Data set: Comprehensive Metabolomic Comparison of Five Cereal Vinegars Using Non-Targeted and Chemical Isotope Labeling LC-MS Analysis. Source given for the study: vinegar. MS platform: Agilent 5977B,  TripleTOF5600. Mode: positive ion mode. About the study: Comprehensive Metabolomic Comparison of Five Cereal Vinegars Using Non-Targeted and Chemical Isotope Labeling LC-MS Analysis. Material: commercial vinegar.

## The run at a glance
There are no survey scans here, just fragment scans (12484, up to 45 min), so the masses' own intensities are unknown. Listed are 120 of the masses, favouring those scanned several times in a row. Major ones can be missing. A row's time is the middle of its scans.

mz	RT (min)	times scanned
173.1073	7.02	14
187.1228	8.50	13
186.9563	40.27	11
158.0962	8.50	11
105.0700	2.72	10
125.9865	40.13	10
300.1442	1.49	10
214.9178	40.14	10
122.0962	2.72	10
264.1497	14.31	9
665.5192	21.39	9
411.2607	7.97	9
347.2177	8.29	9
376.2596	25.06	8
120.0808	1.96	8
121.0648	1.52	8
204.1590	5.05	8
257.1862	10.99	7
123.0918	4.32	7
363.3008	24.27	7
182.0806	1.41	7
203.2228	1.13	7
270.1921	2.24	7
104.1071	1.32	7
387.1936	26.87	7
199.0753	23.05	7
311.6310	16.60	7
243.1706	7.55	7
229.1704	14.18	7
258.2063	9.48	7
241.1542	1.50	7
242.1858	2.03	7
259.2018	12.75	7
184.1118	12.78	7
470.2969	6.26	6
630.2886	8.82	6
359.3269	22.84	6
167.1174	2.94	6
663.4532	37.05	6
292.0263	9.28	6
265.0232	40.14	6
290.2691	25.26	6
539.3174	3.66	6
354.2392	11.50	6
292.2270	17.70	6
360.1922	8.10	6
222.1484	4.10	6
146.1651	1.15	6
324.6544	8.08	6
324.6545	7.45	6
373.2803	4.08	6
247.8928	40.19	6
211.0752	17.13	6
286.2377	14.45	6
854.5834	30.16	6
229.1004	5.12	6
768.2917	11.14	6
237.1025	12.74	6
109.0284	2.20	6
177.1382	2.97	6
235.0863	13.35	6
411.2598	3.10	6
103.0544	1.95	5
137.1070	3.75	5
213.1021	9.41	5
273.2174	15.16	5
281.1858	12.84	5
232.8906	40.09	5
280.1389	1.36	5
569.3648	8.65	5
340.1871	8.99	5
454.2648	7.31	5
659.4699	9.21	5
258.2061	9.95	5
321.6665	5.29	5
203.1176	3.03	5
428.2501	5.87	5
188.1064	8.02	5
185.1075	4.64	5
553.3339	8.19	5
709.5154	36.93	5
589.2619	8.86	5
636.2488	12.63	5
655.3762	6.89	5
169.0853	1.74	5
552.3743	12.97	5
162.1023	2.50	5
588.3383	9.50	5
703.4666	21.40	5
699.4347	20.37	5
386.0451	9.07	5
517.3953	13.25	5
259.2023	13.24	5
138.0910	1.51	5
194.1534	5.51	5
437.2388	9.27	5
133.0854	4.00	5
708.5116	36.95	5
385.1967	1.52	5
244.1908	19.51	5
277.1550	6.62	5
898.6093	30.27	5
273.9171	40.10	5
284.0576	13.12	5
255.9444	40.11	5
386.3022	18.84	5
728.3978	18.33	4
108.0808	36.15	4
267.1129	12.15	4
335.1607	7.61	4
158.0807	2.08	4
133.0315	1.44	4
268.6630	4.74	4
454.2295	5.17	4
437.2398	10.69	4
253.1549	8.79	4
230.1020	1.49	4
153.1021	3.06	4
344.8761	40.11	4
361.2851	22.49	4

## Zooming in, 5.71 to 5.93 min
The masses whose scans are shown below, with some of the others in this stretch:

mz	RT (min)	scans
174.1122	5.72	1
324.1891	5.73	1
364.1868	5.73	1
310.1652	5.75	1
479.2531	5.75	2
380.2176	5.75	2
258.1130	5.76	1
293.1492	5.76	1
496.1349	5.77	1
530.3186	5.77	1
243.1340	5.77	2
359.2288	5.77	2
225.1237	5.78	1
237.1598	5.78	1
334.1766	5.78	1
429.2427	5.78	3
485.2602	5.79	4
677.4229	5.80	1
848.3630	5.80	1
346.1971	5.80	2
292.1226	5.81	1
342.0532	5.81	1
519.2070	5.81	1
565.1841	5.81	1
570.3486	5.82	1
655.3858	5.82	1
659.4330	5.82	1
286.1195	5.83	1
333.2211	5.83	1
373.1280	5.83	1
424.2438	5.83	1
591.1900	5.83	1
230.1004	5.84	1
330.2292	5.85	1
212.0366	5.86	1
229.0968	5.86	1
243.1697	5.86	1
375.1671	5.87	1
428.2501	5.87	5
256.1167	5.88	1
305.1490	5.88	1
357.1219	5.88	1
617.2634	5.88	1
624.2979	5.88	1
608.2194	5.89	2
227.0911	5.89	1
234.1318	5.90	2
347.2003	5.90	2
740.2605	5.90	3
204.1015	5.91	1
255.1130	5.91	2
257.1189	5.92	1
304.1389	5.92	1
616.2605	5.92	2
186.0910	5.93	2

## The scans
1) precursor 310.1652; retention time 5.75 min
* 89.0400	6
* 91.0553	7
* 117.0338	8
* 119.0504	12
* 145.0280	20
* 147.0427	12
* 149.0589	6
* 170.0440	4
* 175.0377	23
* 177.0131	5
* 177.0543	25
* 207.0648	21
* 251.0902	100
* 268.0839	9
Best ion formula, uncertain: C16H24NO5+. This spectrum alone may not be enough to confirm it. Estimated probability 0.62.
Peaks: 91.0553 = C7H7+; 117.0338 = C8H5O+ (loss of C8H19NO4); 145.0280 = C9H5O2+; 149.0589 = C9H9O2+ (loss of C7H15NO3); 170.0440 = C7H8NO4+ (loss of C9H16O); 177.0543 = C10H9O3+ (loss of C6H15NO2); 207.0648 = C11H11O4+ (loss of C5H13NO); 251.0902 = C13H15O5+ (loss of C3H9N)

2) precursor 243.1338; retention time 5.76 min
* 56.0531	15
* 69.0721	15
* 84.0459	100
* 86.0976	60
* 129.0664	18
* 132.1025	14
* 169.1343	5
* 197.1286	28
Likely formula C11H18N2O4 ([M+H]+, ion C11H19N2O4+). Some main peaks are unassigned, so the spectrum may be mixed.

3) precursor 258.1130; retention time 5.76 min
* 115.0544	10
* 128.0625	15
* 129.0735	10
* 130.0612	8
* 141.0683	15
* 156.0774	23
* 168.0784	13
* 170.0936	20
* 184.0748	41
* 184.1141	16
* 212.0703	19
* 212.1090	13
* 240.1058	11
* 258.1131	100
Mass differences fit CH2O2 to 212.1090, C2H6O to 212.0703, C2H2O3 to 184.1141. Tentative formulas, best first: C15H16NO3+ 0.92. The first would be C15H15NO3 as [M+H]+. If C15H16NO3+: assigned ions: 212.0703 C13H10NO2+, 184.0748 C12H10NO+, 115.0544 C9H7+. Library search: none.

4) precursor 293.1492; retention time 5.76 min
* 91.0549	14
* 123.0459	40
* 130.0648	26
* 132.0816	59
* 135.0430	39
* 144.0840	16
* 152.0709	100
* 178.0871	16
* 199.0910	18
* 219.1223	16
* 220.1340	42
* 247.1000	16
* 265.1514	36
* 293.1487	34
Likely formula C15H20N2O4 ([M+H]+, ion C15H21N2O4+). Estimated probability 0.84.
Peaks: 91.0549 = C7H7+; 130.0648 = C9H8N+ (loss of C6H13NO4); 132.0816 = C9H10N+ (loss of C6H11NO4); 135.0430 = C8H7O2+ (loss of C7H14N2O2); 152.0709 = C8H10NO2+ (loss of C7H11NO2); 178.0871 = C10H12NO2+ (loss of C5H9NO2); 220.1340 = C13H18NO2+ (loss of C2H3NO2); 293.1487 = C15H21N2O4+ precursor

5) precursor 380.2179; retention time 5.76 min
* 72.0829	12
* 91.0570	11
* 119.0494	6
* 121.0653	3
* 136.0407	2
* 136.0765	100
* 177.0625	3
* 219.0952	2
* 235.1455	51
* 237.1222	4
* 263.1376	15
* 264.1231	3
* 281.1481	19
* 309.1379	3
[M+H]+ of C19H29N3O5; a weak lead is Tyr-Val-Val, CC(C)C(NC(=O)C(NC(=O)C(N)Cc1ccc(O)cc1)C(C)C)C(=O)O or something close to it. Estimated probability 0.52.
Peaks: 119.0494 = C8H7O+; 136.0765 = C8H10NO+; 235.1455 = C13H19N2O2+ (loss of C6H11NO3); 237.1222 = C12H17N2O3+ (loss of C7H13NO2); 263.1376 = C14H19N2O3+ (loss of C5H11NO2); 281.1481 = C14H21N2O4+ (loss of C5H9NO)
Chance of each structure for C19H29N3O5 [M+H]+: Tyr-Val-Val, CC(C)C(NC(=O)C(NC(=O)C(N)Cc1ccc(O)cc1)C(C)C)C(=O)O 25%; other 75%

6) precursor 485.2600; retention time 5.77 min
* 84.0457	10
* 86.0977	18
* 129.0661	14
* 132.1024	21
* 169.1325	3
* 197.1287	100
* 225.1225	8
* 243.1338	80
Best ion formula, uncertain: C22H37N4O8+. Estimated probability 0.90.
Peaks: 129.0661 = C5H9N2O2+; 132.1024 = C6H14NO2+; 197.1287 = C10H17N2O2+; 225.1225 = C11H17N2O3+; 243.1338 = C11H19N2O4+

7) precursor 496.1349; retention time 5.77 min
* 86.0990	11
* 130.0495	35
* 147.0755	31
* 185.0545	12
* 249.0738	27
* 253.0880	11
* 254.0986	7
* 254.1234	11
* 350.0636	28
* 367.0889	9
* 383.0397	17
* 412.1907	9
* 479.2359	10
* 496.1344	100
By mass alone: 147.0755 C5H11N2O3+, 130.0495 C5H8NO3+. No formula scored well. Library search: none.

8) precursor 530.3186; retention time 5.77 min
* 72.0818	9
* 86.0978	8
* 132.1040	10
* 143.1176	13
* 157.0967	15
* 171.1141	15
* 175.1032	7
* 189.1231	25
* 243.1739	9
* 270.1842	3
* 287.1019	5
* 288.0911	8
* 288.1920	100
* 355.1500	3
Likely formula C24H43N5O8 ([M+H]+, ion C24H44N5O8+). Estimated probability 0.75.
Peaks: 72.0818 = C4H10N+; 143.1176 = C7H15N2O+; 157.0967 = C7H13N2O2+; 171.1141 = C8H15N2O2+; 189.1231 = C8H17N2O3+; 243.1739 = C17H23O+; 287.1019 = C15H15N2O4+; 288.1920 = C13H26N3O4+

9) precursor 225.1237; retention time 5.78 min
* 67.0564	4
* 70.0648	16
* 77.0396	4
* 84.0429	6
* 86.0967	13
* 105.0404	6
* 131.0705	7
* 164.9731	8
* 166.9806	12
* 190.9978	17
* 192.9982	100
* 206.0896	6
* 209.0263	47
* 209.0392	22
The ion is C11H17N2O3+. This ion alone may not settle the call. Some main peaks are unassigned, so the spectrum may be mixed.

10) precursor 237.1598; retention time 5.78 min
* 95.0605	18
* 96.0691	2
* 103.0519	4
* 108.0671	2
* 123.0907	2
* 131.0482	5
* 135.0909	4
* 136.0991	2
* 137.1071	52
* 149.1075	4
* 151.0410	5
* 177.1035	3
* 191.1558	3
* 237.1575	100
Tentative formulas, best first: C13H21N2O2+ 0.77. The first would be C13H20N2O2 as [M+H]+. If C13H21N2O2+: fragments: 177.1035 C10H13N2O+, 149.1075 C9H13N2+, 137.1071 C8H13N2+, 135.0909 C8H11N2+, 123.0907 C7H11N2+, 95.0605 C5H7N2+. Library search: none. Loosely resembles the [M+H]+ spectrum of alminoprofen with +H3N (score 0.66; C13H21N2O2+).

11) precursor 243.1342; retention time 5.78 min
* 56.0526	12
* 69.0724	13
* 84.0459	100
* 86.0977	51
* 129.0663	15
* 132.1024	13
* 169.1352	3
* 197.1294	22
Likely formula C11H18N2O4 ([M+H]+, ion C11H19N2O4+).

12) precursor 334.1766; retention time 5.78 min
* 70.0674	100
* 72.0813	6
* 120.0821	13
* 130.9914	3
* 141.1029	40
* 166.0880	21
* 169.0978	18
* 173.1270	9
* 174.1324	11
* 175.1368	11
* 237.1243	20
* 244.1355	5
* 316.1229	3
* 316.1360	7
The ion is C17H24N3O4+. This ion alone may not settle the call. Some main peaks are unassigned, so the spectrum may be mixed.

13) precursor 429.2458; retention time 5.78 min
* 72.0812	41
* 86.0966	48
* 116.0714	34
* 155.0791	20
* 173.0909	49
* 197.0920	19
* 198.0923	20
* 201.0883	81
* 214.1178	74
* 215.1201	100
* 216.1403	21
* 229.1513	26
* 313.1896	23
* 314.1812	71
By mass alone: 116.0714 C5H10NO2+, 86.0966 C5H12N+, 72.0812 C4H10N+. No formula scored well. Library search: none.

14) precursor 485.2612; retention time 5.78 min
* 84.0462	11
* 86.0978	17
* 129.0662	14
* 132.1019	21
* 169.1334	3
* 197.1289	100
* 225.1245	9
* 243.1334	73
Best ion formula, uncertain: C22H37N4O8+. Estimated probability 0.90. Class: Carboxylic acids and derivatives.
Peaks: 129.0662 = C5H9N2O2+; 132.1019 = C6H14NO2+; 197.1289 = C10H17N2O2+; 225.1245 = C11H17N2O3+; 243.1334 = C11H19N2O4+

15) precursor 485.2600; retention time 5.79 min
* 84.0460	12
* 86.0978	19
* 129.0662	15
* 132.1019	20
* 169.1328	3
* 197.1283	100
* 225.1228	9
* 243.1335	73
Best ion formula, uncertain: C22H37N4O8+. Estimated probability 0.90.
Peaks: 129.0662 = C5H9N2O2+; 132.1019 = C6H14NO2+; 197.1283 = C10H17N2O2+; 225.1228 = C11H17N2O3+; 243.1335 = C11H19N2O4+

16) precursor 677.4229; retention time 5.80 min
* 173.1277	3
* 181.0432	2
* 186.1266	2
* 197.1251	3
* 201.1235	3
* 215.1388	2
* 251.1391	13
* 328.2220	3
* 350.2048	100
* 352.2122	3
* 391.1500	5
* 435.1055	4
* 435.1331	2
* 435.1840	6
[2M+Na]+ of C16H29N3O4; a weak lead is CCC(C)C(NC(=O)C1CCCN1C(=O)C(N)C(C)C)C(=O)O or something close to it. This ion alone may not settle the call. Estimated probability 0.51.
Peaks: 391.1500 = C17H24N2NaO7+; 435.1840 = C18H28N4NaO7+

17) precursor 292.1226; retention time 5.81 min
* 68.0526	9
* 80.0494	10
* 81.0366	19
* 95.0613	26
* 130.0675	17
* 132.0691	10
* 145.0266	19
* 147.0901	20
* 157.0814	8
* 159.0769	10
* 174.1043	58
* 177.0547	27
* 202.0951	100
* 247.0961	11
By mass alone: 95.0613 C5H7N2+, 80.0494 C5H6N+. No formula scored well. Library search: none.

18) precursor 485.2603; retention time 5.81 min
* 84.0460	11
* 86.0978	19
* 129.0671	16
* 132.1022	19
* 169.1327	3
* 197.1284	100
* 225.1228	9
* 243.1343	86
Best ion formula, uncertain: C22H37N4O8+. Estimated probability 0.90.
Peaks: 129.0671 = C5H9N2O2+; 132.1022 = C6H14NO2+; 197.1284 = C10H17N2O2+; 225.1228 = C11H17N2O3+; 243.1343 = C11H19N2O4+

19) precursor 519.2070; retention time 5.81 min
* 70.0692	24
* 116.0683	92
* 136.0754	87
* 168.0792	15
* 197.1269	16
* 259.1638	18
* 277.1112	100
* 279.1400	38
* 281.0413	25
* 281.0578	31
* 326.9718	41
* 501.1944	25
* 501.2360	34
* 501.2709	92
Likely formula C24H30N4O9 ([M+H]+, ion C24H31N4O9+). A better scan would help confirm this. Estimated probability 0.74.
Peaks: 136.0754 = C8H10NO+; 168.0792 = C9H12O3+•; 259.1638 = C12H23N2O4+; 277.1112 = C18H15NO2+•; 279.1400 = C19H19O2+; 281.0413 = C11H9N2O7+; 501.1944 = C24H29N4O8+ (loss of H2O)

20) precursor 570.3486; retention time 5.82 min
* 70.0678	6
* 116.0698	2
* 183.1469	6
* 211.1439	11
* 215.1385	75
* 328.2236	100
Likely formula C27H47N5O8 ([M+H]+, ion C27H48N5O8+). Estimated probability 0.98.
Peaks: 211.1439 = C11H19N2O2+; 215.1385 = C10H19N2O3+; 328.2236 = C16H30N3O4+

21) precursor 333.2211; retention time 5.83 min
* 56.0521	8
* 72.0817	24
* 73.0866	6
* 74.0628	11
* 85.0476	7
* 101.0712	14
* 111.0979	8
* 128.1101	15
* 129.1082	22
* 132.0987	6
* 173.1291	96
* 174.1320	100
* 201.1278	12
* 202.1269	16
By mass alone: 101.0712 C4H9N2O+, 72.0817 C4H10N+. No formula scored well. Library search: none.

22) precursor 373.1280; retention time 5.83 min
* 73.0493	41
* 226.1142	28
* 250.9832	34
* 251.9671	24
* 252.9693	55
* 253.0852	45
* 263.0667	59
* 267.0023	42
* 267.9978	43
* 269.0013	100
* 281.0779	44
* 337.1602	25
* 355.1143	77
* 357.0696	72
Best ion formula, uncertain: C20H21O7+. A better scan would help confirm this. Some main peaks are unassigned, so the spectrum may be mixed.

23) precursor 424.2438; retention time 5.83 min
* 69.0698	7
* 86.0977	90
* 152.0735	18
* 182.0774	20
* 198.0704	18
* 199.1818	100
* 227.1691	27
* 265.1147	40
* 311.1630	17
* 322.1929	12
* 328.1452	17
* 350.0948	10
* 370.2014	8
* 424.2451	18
Best ion formula, uncertain: C21H34N3O6+. Estimated probability 0.57.
Peaks: 69.0698 = C5H9+; 86.0977 = C5H12N+; 182.0774 = C4H12N3O5+; 199.1818 = C11H23N2O+; 311.1630 = C20H23O3+; 322.1929 = C20H24N3O+; 424.2451 = C21H34N3O6+ precursor

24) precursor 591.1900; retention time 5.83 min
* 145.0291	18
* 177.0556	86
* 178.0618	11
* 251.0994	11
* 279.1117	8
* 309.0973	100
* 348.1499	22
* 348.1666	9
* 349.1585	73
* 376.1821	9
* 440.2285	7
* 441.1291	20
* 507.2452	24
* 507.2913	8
The ion is C25H35O16+. This ion alone may not settle the call. Estimated probability 0.97.
Peaks: 145.0291 = C9H5O2+; 177.0556 = C10H9O3+; 309.0973 = C15H17O7+

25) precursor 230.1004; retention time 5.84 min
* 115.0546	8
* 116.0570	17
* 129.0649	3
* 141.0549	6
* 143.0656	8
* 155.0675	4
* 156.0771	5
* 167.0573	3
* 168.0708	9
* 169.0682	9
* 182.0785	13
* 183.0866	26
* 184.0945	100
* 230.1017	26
The ion is C13H13N2O2+. What was isolated is the M+1 isotope of that ion.

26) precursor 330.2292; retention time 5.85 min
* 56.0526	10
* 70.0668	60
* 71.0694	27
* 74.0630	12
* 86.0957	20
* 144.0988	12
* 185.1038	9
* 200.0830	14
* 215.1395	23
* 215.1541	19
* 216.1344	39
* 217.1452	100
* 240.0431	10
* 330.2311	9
Likely formula C16H29N3O4 ([M+H]+, ion C16H30N3O4+). What was isolated is the M+2 isotope of that ion. Estimated probability 0.78.

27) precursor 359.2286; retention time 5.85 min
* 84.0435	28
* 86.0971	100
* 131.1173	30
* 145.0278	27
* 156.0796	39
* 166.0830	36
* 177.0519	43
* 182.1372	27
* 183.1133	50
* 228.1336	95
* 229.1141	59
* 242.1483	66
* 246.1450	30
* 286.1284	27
Best ion formula, uncertain: C16H31N4O5+. Estimated probability 0.79.
Peaks: 84.0435 = C4H6NO+; 86.0971 = C5H12N+; 131.1173 = C6H15N2O+; 145.0278 = C9H5O2+; 166.0830 = C4H12N3O4+ (loss of C12H19NO); 177.0519 = C5H9N2O5+ (loss of C11H22N2); 183.1133 = C9H15N2O2+ (loss of C7H16N2O3); 228.1336 = C10H18N3O3+ (loss of C6H13NO2); 242.1483 = C11H20N3O3+ (loss of C5H11NO2); 246.1450 = C10H20N3O4+ (loss of C6H11NO)
Chance of each structure for C16H30N4O5 [M+H]+: Leu-Asn-Ile, CCC(C)C(NC(=O)C(CC(N)=O)NC(=O)C(N)CC(C)C)C(=O)O 8%; Ile-Gln-Val, CCC(C)C(N)C(=O)NC(CCC(N)=O)C(=O)NC(C(=O)O)C(C)C 6%; Leu-Gln-Val, CC(C)CC(N)C(=O)NC(CCC(N)=O)C(=O)NC(C(=O)O)C(C)C 6%; Ile-Asn-Ile, CCC(C)C(N)C(=O)NC(CC(N)=O)C(=O)NC(C(=O)O)C(C)CC 5%; Val-Gln-Ile, CCC(C)C(NC(=O)C(CCC(N)=O)NC(=O)C(N)C(C)C)C(=O)O 5%; other 70%

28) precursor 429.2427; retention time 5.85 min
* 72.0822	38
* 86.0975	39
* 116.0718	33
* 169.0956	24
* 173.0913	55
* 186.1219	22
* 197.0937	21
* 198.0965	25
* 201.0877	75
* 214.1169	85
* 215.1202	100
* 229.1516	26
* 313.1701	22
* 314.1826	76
By mass alone: 116.0718 C5H10NO2+, 86.0975 C5H12N+. No formula scored well. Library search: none.

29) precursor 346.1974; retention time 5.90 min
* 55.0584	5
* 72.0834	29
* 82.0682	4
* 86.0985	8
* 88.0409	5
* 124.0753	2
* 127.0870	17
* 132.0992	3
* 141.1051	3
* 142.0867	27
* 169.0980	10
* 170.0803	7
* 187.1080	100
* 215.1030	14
[M+H]+ of C15H27N3O6; a weak lead is Asp-Val-Leu, CC(C)CC(NC(=O)C(NC(=O)C(N)CC(=O)O)C(C)C)C(=O)O or something close to it. Estimated probability 0.51.
Peaks: 127.0870 = C6H11N2O+; 142.0867 = C7H12NO2+; 169.0980 = C8H13N2O2+ (loss of C7H15NO4); 170.0803 = C8H12NO3+ (loss of C7H16N2O3); 187.1080 = C8H15N2O3+ (loss of C7H13NO3); 215.1030 = C9H15N2O4+ (loss of C6H13NO2)
Chance of each structure for C15H27N3O6 [M+H]+: Asp-Val-Leu, CC(C)CC(NC(=O)C(NC(=O)C(N)CC(=O)O)C(C)C)C(=O)O 13%; Asp-Val-Ile, CCC(C)C(NC(=O)C(NC(=O)C(N)CC(=O)O)C(C)C)C(=O)O 8%; other 79%

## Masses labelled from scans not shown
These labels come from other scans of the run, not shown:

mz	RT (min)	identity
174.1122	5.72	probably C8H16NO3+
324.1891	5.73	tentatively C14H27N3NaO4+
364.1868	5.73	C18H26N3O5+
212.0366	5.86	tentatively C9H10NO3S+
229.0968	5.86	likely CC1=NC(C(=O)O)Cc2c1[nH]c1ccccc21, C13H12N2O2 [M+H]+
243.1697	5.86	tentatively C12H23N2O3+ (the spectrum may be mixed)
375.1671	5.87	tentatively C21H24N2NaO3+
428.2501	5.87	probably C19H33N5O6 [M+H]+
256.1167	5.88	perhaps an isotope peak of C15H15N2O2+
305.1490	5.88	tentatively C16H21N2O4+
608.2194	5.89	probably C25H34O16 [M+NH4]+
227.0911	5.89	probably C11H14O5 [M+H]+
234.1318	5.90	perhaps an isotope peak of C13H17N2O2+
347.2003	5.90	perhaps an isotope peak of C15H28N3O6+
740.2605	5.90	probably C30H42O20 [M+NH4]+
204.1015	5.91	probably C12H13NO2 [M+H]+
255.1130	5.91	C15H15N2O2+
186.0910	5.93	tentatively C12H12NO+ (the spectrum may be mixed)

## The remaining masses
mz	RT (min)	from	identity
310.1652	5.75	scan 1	tentatively C16H24NO5+
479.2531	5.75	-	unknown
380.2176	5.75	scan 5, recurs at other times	tentatively Tyr-Val-Val or an isomer, C19H29N3O5 [M+H]+ (perhaps background, or a peak's tail)
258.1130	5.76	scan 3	unknown
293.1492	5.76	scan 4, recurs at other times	probably C15H20N2O4 [M+H]+ (perhaps background, or a peak's tail)
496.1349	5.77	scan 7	unknown
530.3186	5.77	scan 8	probably C24H43N5O8 [M+H]+
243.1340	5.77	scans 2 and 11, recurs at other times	probably C11H18N2O4 [M+H]+ (the spectrum may be mixed) (perhaps background, or a peak's tail)
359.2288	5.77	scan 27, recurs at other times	tentatively C16H31N4O5+ (perhaps background, or a peak's tail)
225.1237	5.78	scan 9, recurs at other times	probably C11H17N2O3+ (the spectrum may be mixed) (perhaps background, or a peak's tail)
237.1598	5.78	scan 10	unknown
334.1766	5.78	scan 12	probably C17H24N3O4+ (the spectrum may be mixed)
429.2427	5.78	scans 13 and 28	unknown
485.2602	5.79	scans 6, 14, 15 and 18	tentatively C22H37N4O8+
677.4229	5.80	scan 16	tentatively CCC(C)C(NC(=O)C1CCCN1C(=O)C(N)C(C)C)C(=O)O or an isomer, C16H29N3O4 [2M+Na]+
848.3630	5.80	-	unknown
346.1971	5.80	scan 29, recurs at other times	tentatively Asp-Val-Leu or an isomer, C15H27N3O6 [M+H]+ (perhaps background, or a peak's tail)
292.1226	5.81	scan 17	unknown
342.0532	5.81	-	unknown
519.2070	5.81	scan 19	probably C24H30N4O9 [M+H]+
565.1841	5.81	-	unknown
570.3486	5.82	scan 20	probably C27H47N5O8 [M+H]+
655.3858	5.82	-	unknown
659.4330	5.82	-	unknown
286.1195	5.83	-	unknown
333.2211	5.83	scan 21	unknown
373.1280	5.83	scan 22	tentatively C20H21O7+ (the spectrum may be mixed)
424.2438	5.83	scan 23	tentatively C21H34N3O6+
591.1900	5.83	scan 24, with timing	probably [M+H]+ of the molecule that gives 608.2194 (C25H34O16)
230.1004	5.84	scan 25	perhaps an isotope peak of C13H13N2O2+
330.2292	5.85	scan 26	perhaps an isotope peak of C16H30N3O4+
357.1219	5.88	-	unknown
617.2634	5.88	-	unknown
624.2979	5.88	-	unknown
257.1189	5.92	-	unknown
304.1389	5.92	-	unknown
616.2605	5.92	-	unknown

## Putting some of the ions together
- At 5.89 min, 2 masses probably come from one molecule, C25H34O16: 608.2194 [M+NH4]+ and 591.1900 [M+H]+.